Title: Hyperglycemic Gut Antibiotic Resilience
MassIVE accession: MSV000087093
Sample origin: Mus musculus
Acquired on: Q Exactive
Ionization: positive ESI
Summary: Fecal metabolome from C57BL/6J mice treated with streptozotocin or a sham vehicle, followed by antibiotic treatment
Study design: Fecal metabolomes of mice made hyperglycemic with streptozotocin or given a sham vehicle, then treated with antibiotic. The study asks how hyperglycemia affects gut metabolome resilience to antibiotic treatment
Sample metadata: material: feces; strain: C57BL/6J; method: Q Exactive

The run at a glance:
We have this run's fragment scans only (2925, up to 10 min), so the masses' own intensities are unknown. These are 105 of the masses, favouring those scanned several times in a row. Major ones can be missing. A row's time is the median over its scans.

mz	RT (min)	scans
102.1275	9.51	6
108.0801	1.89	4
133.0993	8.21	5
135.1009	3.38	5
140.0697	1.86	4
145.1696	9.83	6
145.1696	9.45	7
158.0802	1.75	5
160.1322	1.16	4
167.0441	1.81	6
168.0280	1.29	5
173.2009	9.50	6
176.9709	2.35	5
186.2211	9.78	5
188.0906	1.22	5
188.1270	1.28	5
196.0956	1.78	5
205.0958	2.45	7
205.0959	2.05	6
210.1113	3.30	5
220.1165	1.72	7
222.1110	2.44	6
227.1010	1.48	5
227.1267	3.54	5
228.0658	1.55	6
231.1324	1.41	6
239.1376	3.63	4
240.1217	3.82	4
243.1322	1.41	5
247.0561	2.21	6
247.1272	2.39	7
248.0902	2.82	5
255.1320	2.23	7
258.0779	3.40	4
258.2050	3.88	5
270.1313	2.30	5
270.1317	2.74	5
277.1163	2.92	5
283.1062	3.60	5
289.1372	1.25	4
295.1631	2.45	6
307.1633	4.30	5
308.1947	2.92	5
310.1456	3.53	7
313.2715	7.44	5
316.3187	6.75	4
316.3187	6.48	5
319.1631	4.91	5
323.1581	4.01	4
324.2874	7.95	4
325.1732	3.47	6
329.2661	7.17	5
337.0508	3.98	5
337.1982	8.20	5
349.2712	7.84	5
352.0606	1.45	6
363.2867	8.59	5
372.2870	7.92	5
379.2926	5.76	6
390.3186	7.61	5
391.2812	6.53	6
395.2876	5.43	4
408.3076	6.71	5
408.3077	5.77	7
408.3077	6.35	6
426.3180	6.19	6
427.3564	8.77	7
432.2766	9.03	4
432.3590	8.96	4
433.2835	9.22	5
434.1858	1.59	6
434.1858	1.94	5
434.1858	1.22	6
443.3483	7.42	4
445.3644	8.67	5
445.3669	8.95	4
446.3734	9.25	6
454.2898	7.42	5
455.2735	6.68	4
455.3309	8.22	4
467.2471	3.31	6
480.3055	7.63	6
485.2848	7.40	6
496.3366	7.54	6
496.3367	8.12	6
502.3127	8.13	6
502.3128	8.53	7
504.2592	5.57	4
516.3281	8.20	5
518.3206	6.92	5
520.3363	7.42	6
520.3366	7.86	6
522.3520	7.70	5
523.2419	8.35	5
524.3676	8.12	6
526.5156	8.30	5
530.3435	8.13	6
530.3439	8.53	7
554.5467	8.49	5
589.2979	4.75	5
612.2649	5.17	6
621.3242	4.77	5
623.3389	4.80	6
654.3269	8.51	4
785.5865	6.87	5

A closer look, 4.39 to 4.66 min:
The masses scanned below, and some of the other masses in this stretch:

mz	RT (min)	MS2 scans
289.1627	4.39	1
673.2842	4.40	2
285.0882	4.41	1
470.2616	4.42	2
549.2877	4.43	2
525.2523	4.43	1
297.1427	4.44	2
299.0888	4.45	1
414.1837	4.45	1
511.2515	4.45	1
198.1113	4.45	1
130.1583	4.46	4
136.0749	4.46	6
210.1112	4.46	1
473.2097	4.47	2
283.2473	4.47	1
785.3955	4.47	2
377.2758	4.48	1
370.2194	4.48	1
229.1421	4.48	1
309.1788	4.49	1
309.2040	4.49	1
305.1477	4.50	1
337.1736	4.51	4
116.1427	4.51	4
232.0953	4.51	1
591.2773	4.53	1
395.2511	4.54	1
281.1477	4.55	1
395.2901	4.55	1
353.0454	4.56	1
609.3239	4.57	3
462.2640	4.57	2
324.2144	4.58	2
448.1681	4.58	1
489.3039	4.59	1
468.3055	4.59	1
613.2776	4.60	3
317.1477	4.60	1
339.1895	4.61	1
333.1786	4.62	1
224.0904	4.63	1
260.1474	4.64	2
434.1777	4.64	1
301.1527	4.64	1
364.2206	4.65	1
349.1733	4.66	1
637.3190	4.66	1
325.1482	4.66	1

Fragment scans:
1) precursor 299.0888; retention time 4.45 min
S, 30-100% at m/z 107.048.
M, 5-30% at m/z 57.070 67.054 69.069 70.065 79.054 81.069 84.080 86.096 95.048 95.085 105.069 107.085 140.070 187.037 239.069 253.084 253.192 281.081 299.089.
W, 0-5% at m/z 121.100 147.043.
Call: C17H15O5+; most likely C17H14O5 as [M+H]+. No structure assigned. Estimated probability 0.70.
Chance of each structure for C17H14O5 [M+H]+:
- O=C1C=C(c2ccc(O)cc2O)C(Cc2ccc(O)cc2)O1, p=0.41
- O=C1OC(Cc2ccc(O)cc2)C(c2ccc(O)cc2)=C1O, p=0.04
- not listed, p=0.55
Annotated peaks:
- 67.054 C5H7+
- 69.069 C5H9+
- 79.054 C6H7+
- 81.069 C6H9+
- 95.048 C6H7O+
- 105.069 C8H9+
- 107.048 C7H7O+
- 147.043 C9H7O2+
- 187.037 C11H7O3+
- 239.069 C15H11O3+ (C2H4O2 lost)
- 253.084 C16H13O3+ (CH2O2 lost)
- 299.089 C17H15O5+ (precursor)

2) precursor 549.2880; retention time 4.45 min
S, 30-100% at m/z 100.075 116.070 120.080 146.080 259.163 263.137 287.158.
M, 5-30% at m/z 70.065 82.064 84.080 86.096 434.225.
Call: C27H41N4O8+; most likely C27H40N4O8 as [M+H]+. No structure assigned. Estimated probability 0.98. Class: Carboxylic acids and derivatives.
Annotated peaks:
- 70.065 C4H8N+
- 82.064 C5H8N+
- 84.080 C5H10N+
- 86.096 C5H12N+
- 100.075 C5H10NO+
- 116.070 C5H10NO2+
- 120.080 C8H10N+
- 146.080 C6H12NO3+
- 259.163 C12H23N2O4+
- 263.137 C14H19N2O3+
- 287.158 C13H23N2O5+
- 434.225 C22H32N3O6+

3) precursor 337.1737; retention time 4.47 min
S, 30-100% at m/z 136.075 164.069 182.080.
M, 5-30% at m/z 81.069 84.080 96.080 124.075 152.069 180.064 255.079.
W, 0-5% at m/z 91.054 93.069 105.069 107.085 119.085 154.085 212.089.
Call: Ion formula probably C17H25N2O5+. Another ion of the same compound would help confirm this. Estimated probability 0.87.
Annotated peaks:
- 81.069 C6H9+
- 84.080 C5H10N+
- 91.054 C7H7+
- 93.069 C7H9+
- 96.080 C6H10N+
- 105.069 C8H9+
- 107.085 C8H11+
- 119.085 C9H11+
- 124.075 C7H10NO+
- 136.075 C8H10NO+
- 152.069 C8H10NO2+
- 154.085 C8H12NO2+
- 164.069 C9H10NO2+
- 180.064 C9H10NO3+
- 182.080 C9H12NO3+

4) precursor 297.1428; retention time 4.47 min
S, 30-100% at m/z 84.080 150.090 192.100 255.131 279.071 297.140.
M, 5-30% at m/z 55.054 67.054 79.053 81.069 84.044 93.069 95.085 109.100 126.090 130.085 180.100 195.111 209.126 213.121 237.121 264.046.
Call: C14H21N2O5+; most likely C14H20N2O5 as [M+H]+. No structure assigned. Estimated probability 0.91. Class: Carboxylic acids and derivatives.
Annotated peaks:
- 55.054 C4H7+
- 67.054 C5H7+
- 79.053 C6H7+
- 81.069 C6H9+
- 84.044 C4H6NO+
- 84.080 C5H10N+
- 93.069 C7H9+
- 95.085 C7H11+
- 109.100 C8H13+
- 126.090 C7H12NO+
- 130.085 C6H12NO2+
- 150.090 C9H12NO+
- 180.100 C10H14NO2+
- 192.100 C11H14NO2+
- 195.111 C10H15N2O2+
- 209.126 C11H17N2O2+ (C3H4O3 lost)
- 213.121 C10H17N2O3+ (C4H4O2 lost)
- 237.121 C12H17N2O3+ (C2H4O2 lost)
- 255.131 C12H19N2O4+ (C2H2O lost)
- 297.140 C14H21N2O5+ (precursor)

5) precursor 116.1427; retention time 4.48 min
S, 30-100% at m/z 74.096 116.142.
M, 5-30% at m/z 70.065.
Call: C7H18N+; most likely C7H17N as [M+H]+. No structure assigned. Estimated probability 0.89. Class: Organonitrogen compounds.
Chance of each structure for C7H17N [M+H]+:
- Butylisopropylamine, CCCCNC(C)C, p=0.17
- methanidyl(dipropyl)azanium, [CH2-][NH+](CCC)CCC, p=0.03
- not listed, p=0.80
Annotated peaks:
- 74.096 C4H12N+ (C3H6 lost)
- 116.142 C7H18N+ (precursor)

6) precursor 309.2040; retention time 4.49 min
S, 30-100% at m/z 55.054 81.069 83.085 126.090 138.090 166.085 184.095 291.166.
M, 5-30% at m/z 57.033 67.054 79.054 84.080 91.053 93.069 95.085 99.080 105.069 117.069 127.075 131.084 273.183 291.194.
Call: Neutral losses: H2O to 291.194, 2 H2O to 273.183. Fragments with one fitting formula: 131.084 C10H11+, 127.075 C7H11O2+, 117.069 C9H9+, 105.069 C8H9+, 99.080 C6H11O+, 95.085 C7H11+, 93.069 C7H9+, 91.053 C7H7+, 84.080 C5H10N+, 83.085 C6H11+, 81.069 C6H9+, 79.054 C6H7+, 67.054 C5H7+, 57.033 C3H5O+, 55.054 C4H7+. Often a marker: 91.053 (benzyl or tropylium), 84.080 (lysine or pipecolate immonium); isomers are possible. Formula: undetermined. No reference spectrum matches.

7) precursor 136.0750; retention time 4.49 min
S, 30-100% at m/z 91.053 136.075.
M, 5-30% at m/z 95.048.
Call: The ion is C8H10NO+. Estimated probability 1.00. Class: Benzene and substituted derivatives.
Annotated peaks:
- 91.053 C7H7+ (CH3NO lost)
- 95.048 C6H7O+ (C2H3N lost)
- 136.075 C8H10NO+ (precursor)

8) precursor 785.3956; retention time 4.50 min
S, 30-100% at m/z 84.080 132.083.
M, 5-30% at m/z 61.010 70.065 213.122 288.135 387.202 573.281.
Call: C38H57N8O8S+; most likely C38H56N8O8S as [M+H]+. No structure assigned. Estimated probability 0.79.
Chance of each structure for C38H56N8O8S [M+H]+:
- CSCCC(C(=O)NC(CCC(N)=O)C(=O)NC(C(=O)NC(Cc1c[nH]c2ccccc12)C(=O)N1CCCC1C(=O)N1CCCC1C(=O)O)C(C)C)N(C)C (in silico), p=0.10
- not listed, p=0.90
Annotated peaks:
- 61.010 C2H5S+
- 70.065 C4H8N+
- 84.080 C5H10N+
- 132.083 C6H14NS+

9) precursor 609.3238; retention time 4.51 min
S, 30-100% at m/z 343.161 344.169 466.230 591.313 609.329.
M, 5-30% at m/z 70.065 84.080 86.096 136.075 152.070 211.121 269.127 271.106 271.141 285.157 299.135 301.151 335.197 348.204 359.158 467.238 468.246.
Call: C33H45N4O7+; most likely C33H44N4O7 as [M+H]+. No structure assigned. Estimated probability 0.94. Class: Tetrapyrroles and derivatives.
Annotated peaks:
- 70.065 C4H8N+
- 84.080 C5H10N+
- 86.096 C5H12N+
- 136.075 C8H10NO+
- 152.070 C8H10NO2+
- 211.121 C14H15N2+
- 269.127 C16H17N2O2+
- 271.106 C15H15N2O3+
- 271.141 C16H19N2O2+
- 285.157 C17H21N2O2+
- 299.135 C17H19N2O3+
- 301.151 C17H21N2O3+
- 335.197 C23H27O2+
- 343.161 C19H23N2O4+
- 344.169 C16H26NO7+
- 348.204 C22H26N3O+
- 359.158 C19H23N2O5+
- 466.230 C26H32N3O5+
- 467.238 C28H35O6+
- 468.246 C26H34N3O5+
- 591.313 C33H43N4O6+ (H2O lost)
- 609.329 C33H45N4O7+ (precursor)

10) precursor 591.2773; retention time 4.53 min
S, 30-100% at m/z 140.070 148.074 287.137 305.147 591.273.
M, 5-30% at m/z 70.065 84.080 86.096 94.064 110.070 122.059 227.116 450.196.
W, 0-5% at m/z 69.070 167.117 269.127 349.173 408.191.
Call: Ion formula probably C32H39N4O7+. Estimated probability 0.65.
Annotated peaks:
- 69.070 C5H9+
- 70.065 C4H8N+
- 84.080 C5H10N+
- 86.096 C5H12N+
- 94.064 C6H8N+
- 110.070 C5H8N3+
- 122.059 C7H8NO+
- 140.070 C7H10NO2+
- 148.074 C9H10NO+
- 167.117 C9H15N2O+
- 227.116 C14H15N2O+
- 269.127 C16H17N2O2+
- 287.137 C16H19N2O3+
- 305.147 C16H21N2O4+
- 349.173 C18H25N2O5+
- 591.273 C32H39N4O7+ (precursor)

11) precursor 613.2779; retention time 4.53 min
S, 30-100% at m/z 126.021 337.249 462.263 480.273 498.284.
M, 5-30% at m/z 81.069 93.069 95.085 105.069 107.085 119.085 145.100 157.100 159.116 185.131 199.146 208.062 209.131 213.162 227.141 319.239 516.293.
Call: Tentatively 3-Sulfocholyltaurine, CC(CCC(=O)NCCS(=O)(=O)O)C1CCC2C3C(O)CC4CC(OS(=O)(=O)O)CCC4(C)C3CC(O)C12C or a related isomer (C26H45NO10S2, [M+NH4]+). Estimated probability 0.52. Class: Steroids and steroid derivatives.
Chance of each structure for C26H45NO10S2 [M+NH4]+:
- 3-Sulfocholyltaurine, CC(CCC(=O)NCCS(=O)(=O)O)C1CCC2C3C(O)CC4CC(OS(=O)(=O)O)CCC4(C)C3CC(O)C12C, p=0.26
- CC(CCC(=O)NCCS(=O)(=O)O)C1CCC2C3C(OS(=O)(=O)O)CC4CC(O)CCC4(C)C3CC(O)C12C, p=0.16
- not listed, p=0.58
Annotated peaks:
- 81.069 C6H9+
- 93.069 C7H9+
- 95.085 C7H11+
- 105.069 C8H9+
- 107.085 C8H11+
- 119.085 C9H11+
- 126.021 C2H8NO3S+
- 145.100 C11H13+
- 157.100 C12H13+
- 159.116 C12H15+
- 185.131 C14H17+
- 199.146 C15H19+
- 208.062 C7H14NO4S+
- 213.162 C16H21+
- 227.141 C16H19O+
- 516.293 C26H46NO7S+ (H3NO3S lost)

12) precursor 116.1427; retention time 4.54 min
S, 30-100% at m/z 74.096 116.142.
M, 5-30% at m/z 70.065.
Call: C7H18N+; most likely C7H17N as [M+H]+. No structure assigned. Estimated probability 0.89. Class: Organonitrogen compounds.
Chance of each structure for C7H17N [M+H]+:
- Butylisopropylamine, CCCCNC(C)C, p=0.17
- methanidyl(dipropyl)azanium, [CH2-][NH+](CCC)CCC, p=0.03
- not listed, p=0.80
Annotated peaks:
- 74.096 C4H12N+ (C3H6 lost)
- 116.142 C7H18N+ (precursor)

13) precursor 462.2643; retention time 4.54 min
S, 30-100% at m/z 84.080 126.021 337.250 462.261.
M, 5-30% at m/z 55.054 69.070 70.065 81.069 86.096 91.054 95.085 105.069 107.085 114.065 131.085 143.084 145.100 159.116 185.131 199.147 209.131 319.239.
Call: Ion formula probably C26H40NO4S+. Estimated probability 0.54.
Annotated peaks:
- 55.054 C4H7+
- 69.070 C5H9+
- 70.065 C4H8N+
- 81.069 C6H9+
- 84.080 C5H10N+
- 86.096 C5H12N+
- 91.054 C7H7+
- 95.085 C7H11+
- 105.069 C8H9+
- 107.085 C8H11+
- 126.021 C2H8NO3S+
- 131.085 C10H11+
- 143.084 C11H11+
- 145.100 C11H13+
- 159.116 C12H15+
- 185.131 C14H17+
- 199.147 C15H19+
- 209.131 C16H17+
- 319.239 C24H31+
- 337.250 C24H33O+
- 462.261 C26H40NO4S+ (precursor)

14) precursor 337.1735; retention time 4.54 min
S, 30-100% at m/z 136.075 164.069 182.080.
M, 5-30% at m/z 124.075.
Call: The ion is C17H25N2O5+. Another ion of the same compound would help confirm this. Estimated probability 0.91.
Annotated peaks:
- 124.075 C7H10NO+
- 136.075 C8H10NO+
- 164.069 C9H10NO2+
- 182.080 C9H12NO3+

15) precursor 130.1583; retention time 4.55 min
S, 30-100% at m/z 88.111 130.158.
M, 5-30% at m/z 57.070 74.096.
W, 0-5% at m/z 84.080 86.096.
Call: The ion is C8H20N+. Estimated probability 1.00. Class: Organonitrogen compounds.
Annotated peaks:
- 57.070 C4H9+ (C4H11N lost)
- 74.096 C4H12N+ (C4H8 lost)
- 86.096 C5H12N+ (C3H8 lost)
- 88.111 C5H14N+ (C3H6 lost)
- 130.158 C8H20N+ (precursor)

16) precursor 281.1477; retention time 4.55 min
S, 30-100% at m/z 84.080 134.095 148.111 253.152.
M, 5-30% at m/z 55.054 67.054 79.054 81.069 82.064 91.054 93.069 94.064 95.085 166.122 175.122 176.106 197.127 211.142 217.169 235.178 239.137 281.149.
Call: C14H21N2O4+; most likely C14H20N2O4 as [M+H]+. No structure assigned. Estimated probability 0.79.
Chance of each structure for C14H20N2O4 [M+H]+:
- CC(=O)NC(CCCCn1c(C)ccc1C=O)C(=O)O (in silico), p=0.17
- not listed, p=0.83
Annotated peaks:
- 55.054 C4H7+
- 67.054 C5H7+
- 79.054 C6H7+
- 81.069 C6H9+
- 82.064 C5H8N+
- 84.080 C5H10N+
- 91.054 C7H7+
- 93.069 C7H9+
- 94.064 C6H8N+
- 95.085 C7H11+
- 134.095 C9H12N+
- 148.111 C10H14N+
- 166.122 C10H16NO+
- 175.122 C11H15N2+
- 176.106 C11H14NO+
- 197.127 C10H17N2O2+ (C4H4O2 lost)
- 211.142 C11H19N2O2+ (C3H2O2 lost)
- 239.137 C12H19N2O3+ (C2H2O lost)
- 253.152 C13H21N2O3+ (CO lost)
- 281.149 C14H21N2O4+ (precursor)

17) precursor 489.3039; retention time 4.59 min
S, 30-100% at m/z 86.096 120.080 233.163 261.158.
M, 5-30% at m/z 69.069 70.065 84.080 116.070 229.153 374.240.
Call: C26H41N4O5+; most likely C26H40N4O5 as [M+H]+. No structure assigned. Estimated probability 1.00. Class: Polypeptides.
Chance of each structure for C26H40N4O5 [M+H]+:
- CCC(C)C(N)C(=O)NC(Cc1ccccc1)C(=O)NC(C(=O)N1CCCC1C(=O)O)C(C)CC (in silico), p=0.09
- CCC(C)C(N)C(=O)NC(Cc1ccccc1)C(=O)NC(CC(C)C)C(=O)N1CCCC1C(=O)O (in silico), p=0.03
- CCC(C)C(NC(=O)C(Cc1ccccc1)NC(=O)C(N)CC(C)C)C(=O)N1CCCC1C(=O)O (in silico), p=0.03
- not listed, p=0.85
Annotated peaks:
- 69.069 C5H9+
- 70.065 C4H8N+
- 84.080 C5H10N+
- 86.096 C5H12N+
- 116.070 C5H10NO2+
- 120.080 C8H10N+
- 229.153 C11H21N2O3+
- 233.163 C14H21N2O+
- 261.158 C15H21N2O2+
- 374.240 C21H32N3O3+

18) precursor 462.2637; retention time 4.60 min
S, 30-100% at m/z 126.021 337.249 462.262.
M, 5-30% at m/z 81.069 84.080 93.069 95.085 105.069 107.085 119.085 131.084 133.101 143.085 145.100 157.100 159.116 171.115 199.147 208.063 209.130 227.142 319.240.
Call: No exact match. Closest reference: Taurocholic acid, CC(CCC(O)=NCCS(=O)(=O)O)C1CCC2C3C(O)CC4CC(O)CCC4(C)C3CC(O)C12C ([M+H-2H2O]+ 480.2778), shifted by -18.0106 (-H2O). That gives C26H40NO4S+. The scaffold is a hypothesis.
Annotated peaks:
- 81.069 C6H9+
- 93.069 C7H9+
- 95.085 C7H11+
- 105.069 C8H9+
- 107.085 C8H11+
- 119.085 C9H11+
- 126.021 C2H8NO3S+
- 131.084 C10H11+
- 133.101 C10H13+
- 143.085 C11H11+
- 145.100 C11H13+
- 157.100 C12H13+
- 159.116 C12H15+
- 171.115 C13H15+
- 199.147 C15H19+
- 208.063 C7H14NO4S+
- 209.130 C16H17+
- 319.240 C24H31+
- 337.249 C24H33O+
- 462.262 C26H40NO4S+ (precursor)

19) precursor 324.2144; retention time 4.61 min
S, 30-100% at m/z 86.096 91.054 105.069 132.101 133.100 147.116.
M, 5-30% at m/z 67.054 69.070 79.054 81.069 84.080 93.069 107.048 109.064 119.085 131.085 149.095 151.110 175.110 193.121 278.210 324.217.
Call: [M+H]+ of C18H29NO4. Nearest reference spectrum JA-L-Ile, CCC=CCC1C(=O)CCC1CC(=O)NC(C(=O)O)C(C)CC; the fit is partial, so an isomer is as likely. (Organic acids and derivatives / Carboxylic acids and derivatives).
Annotated peaks:
- 67.054 C5H7+
- 69.070 C5H9+
- 79.054 C6H7+
- 81.069 C6H9+
- 86.096 C5H12N+
- 91.054 C7H7+
- 93.069 C7H9+
- 105.069 C8H9+
- 109.064 C7H9O+
- 119.085 C9H11+
- 131.085 C10H11+
- 132.101 C6H14NO2+
- 133.100 C10H13+
- 147.116 C11H15+
- 149.095 C10H13O+
- 151.110 C10H15O+
- 175.110 C12H15O+
- 193.121 C12H17O2+
- 278.210 C17H28NO2+ (CH2O2 lost)
- 324.217 C18H30NO4+ (precursor)

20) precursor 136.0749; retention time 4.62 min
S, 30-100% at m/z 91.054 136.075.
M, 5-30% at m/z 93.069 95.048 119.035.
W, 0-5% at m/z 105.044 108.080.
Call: The ion is C8H10NO+. Estimated probability 1.00.
Annotated peaks:
- 91.054 C7H7+ (CH3NO lost)
- 93.069 C7H9+ (HNCO lost)
- 95.048 C6H7O+ (C2H3N lost)
- 108.080 C7H10N+ (CO lost)
- 136.075 C8H10NO+ (precursor)

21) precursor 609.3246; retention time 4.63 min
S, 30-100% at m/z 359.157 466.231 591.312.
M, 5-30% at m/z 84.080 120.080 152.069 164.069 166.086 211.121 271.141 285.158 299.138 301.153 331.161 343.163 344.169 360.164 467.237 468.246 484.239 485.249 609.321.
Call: C33H45N4O7+; most likely C33H44N4O7 as [M+H]+. No structure assigned. Estimated probability 0.96. Class: Tetrapyrroles and derivatives.
Annotated peaks:
- 84.080 C5H10N+
- 120.080 C8H10N+
- 152.069 C8H10NO2+
- 164.069 C9H10NO2+
- 166.086 C9H12NO2+
- 211.121 C14H15N2+
- 271.141 C16H19N2O2+
- 285.158 C17H21N2O2+
- 299.138 C17H19N2O3+
- 301.153 C17H21N2O3+
- 331.161 C18H23N2O4+
- 343.163 C19H23N2O4+
- 344.169 C16H26NO7+
- 359.157 C19H23N2O5+
- 360.164 C19H24N2O5+•
- 466.231 C26H32N3O5+
- 468.246 C26H34N3O5+
- 484.239 C26H34N3O6+
- 485.249 C28H37O7+
- 591.312 C33H43N4O6+ (H2O lost)
- 609.321 C33H45N4O7+ (precursor)

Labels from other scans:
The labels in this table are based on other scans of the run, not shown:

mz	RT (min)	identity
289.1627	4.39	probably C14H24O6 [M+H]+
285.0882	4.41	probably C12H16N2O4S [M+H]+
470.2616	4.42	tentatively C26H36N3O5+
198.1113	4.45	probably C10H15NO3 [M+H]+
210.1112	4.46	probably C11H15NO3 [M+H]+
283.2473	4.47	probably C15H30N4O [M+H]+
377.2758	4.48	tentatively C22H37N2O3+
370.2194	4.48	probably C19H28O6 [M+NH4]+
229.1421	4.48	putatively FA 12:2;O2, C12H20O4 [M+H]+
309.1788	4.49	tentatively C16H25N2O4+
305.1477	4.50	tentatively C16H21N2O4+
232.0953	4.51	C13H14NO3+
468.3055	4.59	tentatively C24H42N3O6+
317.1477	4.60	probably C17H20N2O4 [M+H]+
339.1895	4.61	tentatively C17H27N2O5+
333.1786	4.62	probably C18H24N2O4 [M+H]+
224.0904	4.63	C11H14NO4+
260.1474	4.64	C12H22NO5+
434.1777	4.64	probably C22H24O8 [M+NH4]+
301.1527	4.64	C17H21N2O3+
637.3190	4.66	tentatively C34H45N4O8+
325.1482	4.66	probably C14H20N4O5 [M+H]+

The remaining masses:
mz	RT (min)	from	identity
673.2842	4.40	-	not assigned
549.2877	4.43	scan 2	probably C27H40N4O8 [M+H]+
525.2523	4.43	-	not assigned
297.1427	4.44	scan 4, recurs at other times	probably C14H20N2O5 [M+H]+ (perhaps background, or a peak's tail)
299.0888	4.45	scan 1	probably C17H14O5 [M+H]+
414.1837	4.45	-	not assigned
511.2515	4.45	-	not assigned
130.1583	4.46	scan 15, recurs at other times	C8H20N+ (perhaps background, or a peak's tail)
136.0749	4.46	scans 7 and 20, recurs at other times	C8H10NO+ (perhaps background, or a peak's tail)
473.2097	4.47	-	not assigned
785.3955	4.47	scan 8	probably C38H56N8O8S [M+H]+
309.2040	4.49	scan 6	not assigned
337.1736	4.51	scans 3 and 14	tentatively C17H25N2O5+
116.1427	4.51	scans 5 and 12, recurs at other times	probably C7H17N [M+H]+ (perhaps background, or a peak's tail)
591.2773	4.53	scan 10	tentatively C32H39N4O7+
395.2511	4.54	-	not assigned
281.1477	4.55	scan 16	probably C14H20N2O4 [M+H]+
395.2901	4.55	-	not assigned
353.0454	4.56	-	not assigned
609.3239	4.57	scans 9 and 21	probably C33H44N4O7 [M+H]+
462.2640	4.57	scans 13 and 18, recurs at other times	tentatively C26H40NO4S+ (perhaps background, or a peak's tail)
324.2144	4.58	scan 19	tentatively JA-L-Ile or an isomer, C18H29NO4 [M+H]+
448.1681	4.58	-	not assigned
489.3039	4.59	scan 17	probably C26H40N4O5 [M+H]+
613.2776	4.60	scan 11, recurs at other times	tentatively 3-Sulfocholyltaurine or an isomer, C26H45NO10S2 [M+NH4]+ (perhaps background, or a peak's tail)
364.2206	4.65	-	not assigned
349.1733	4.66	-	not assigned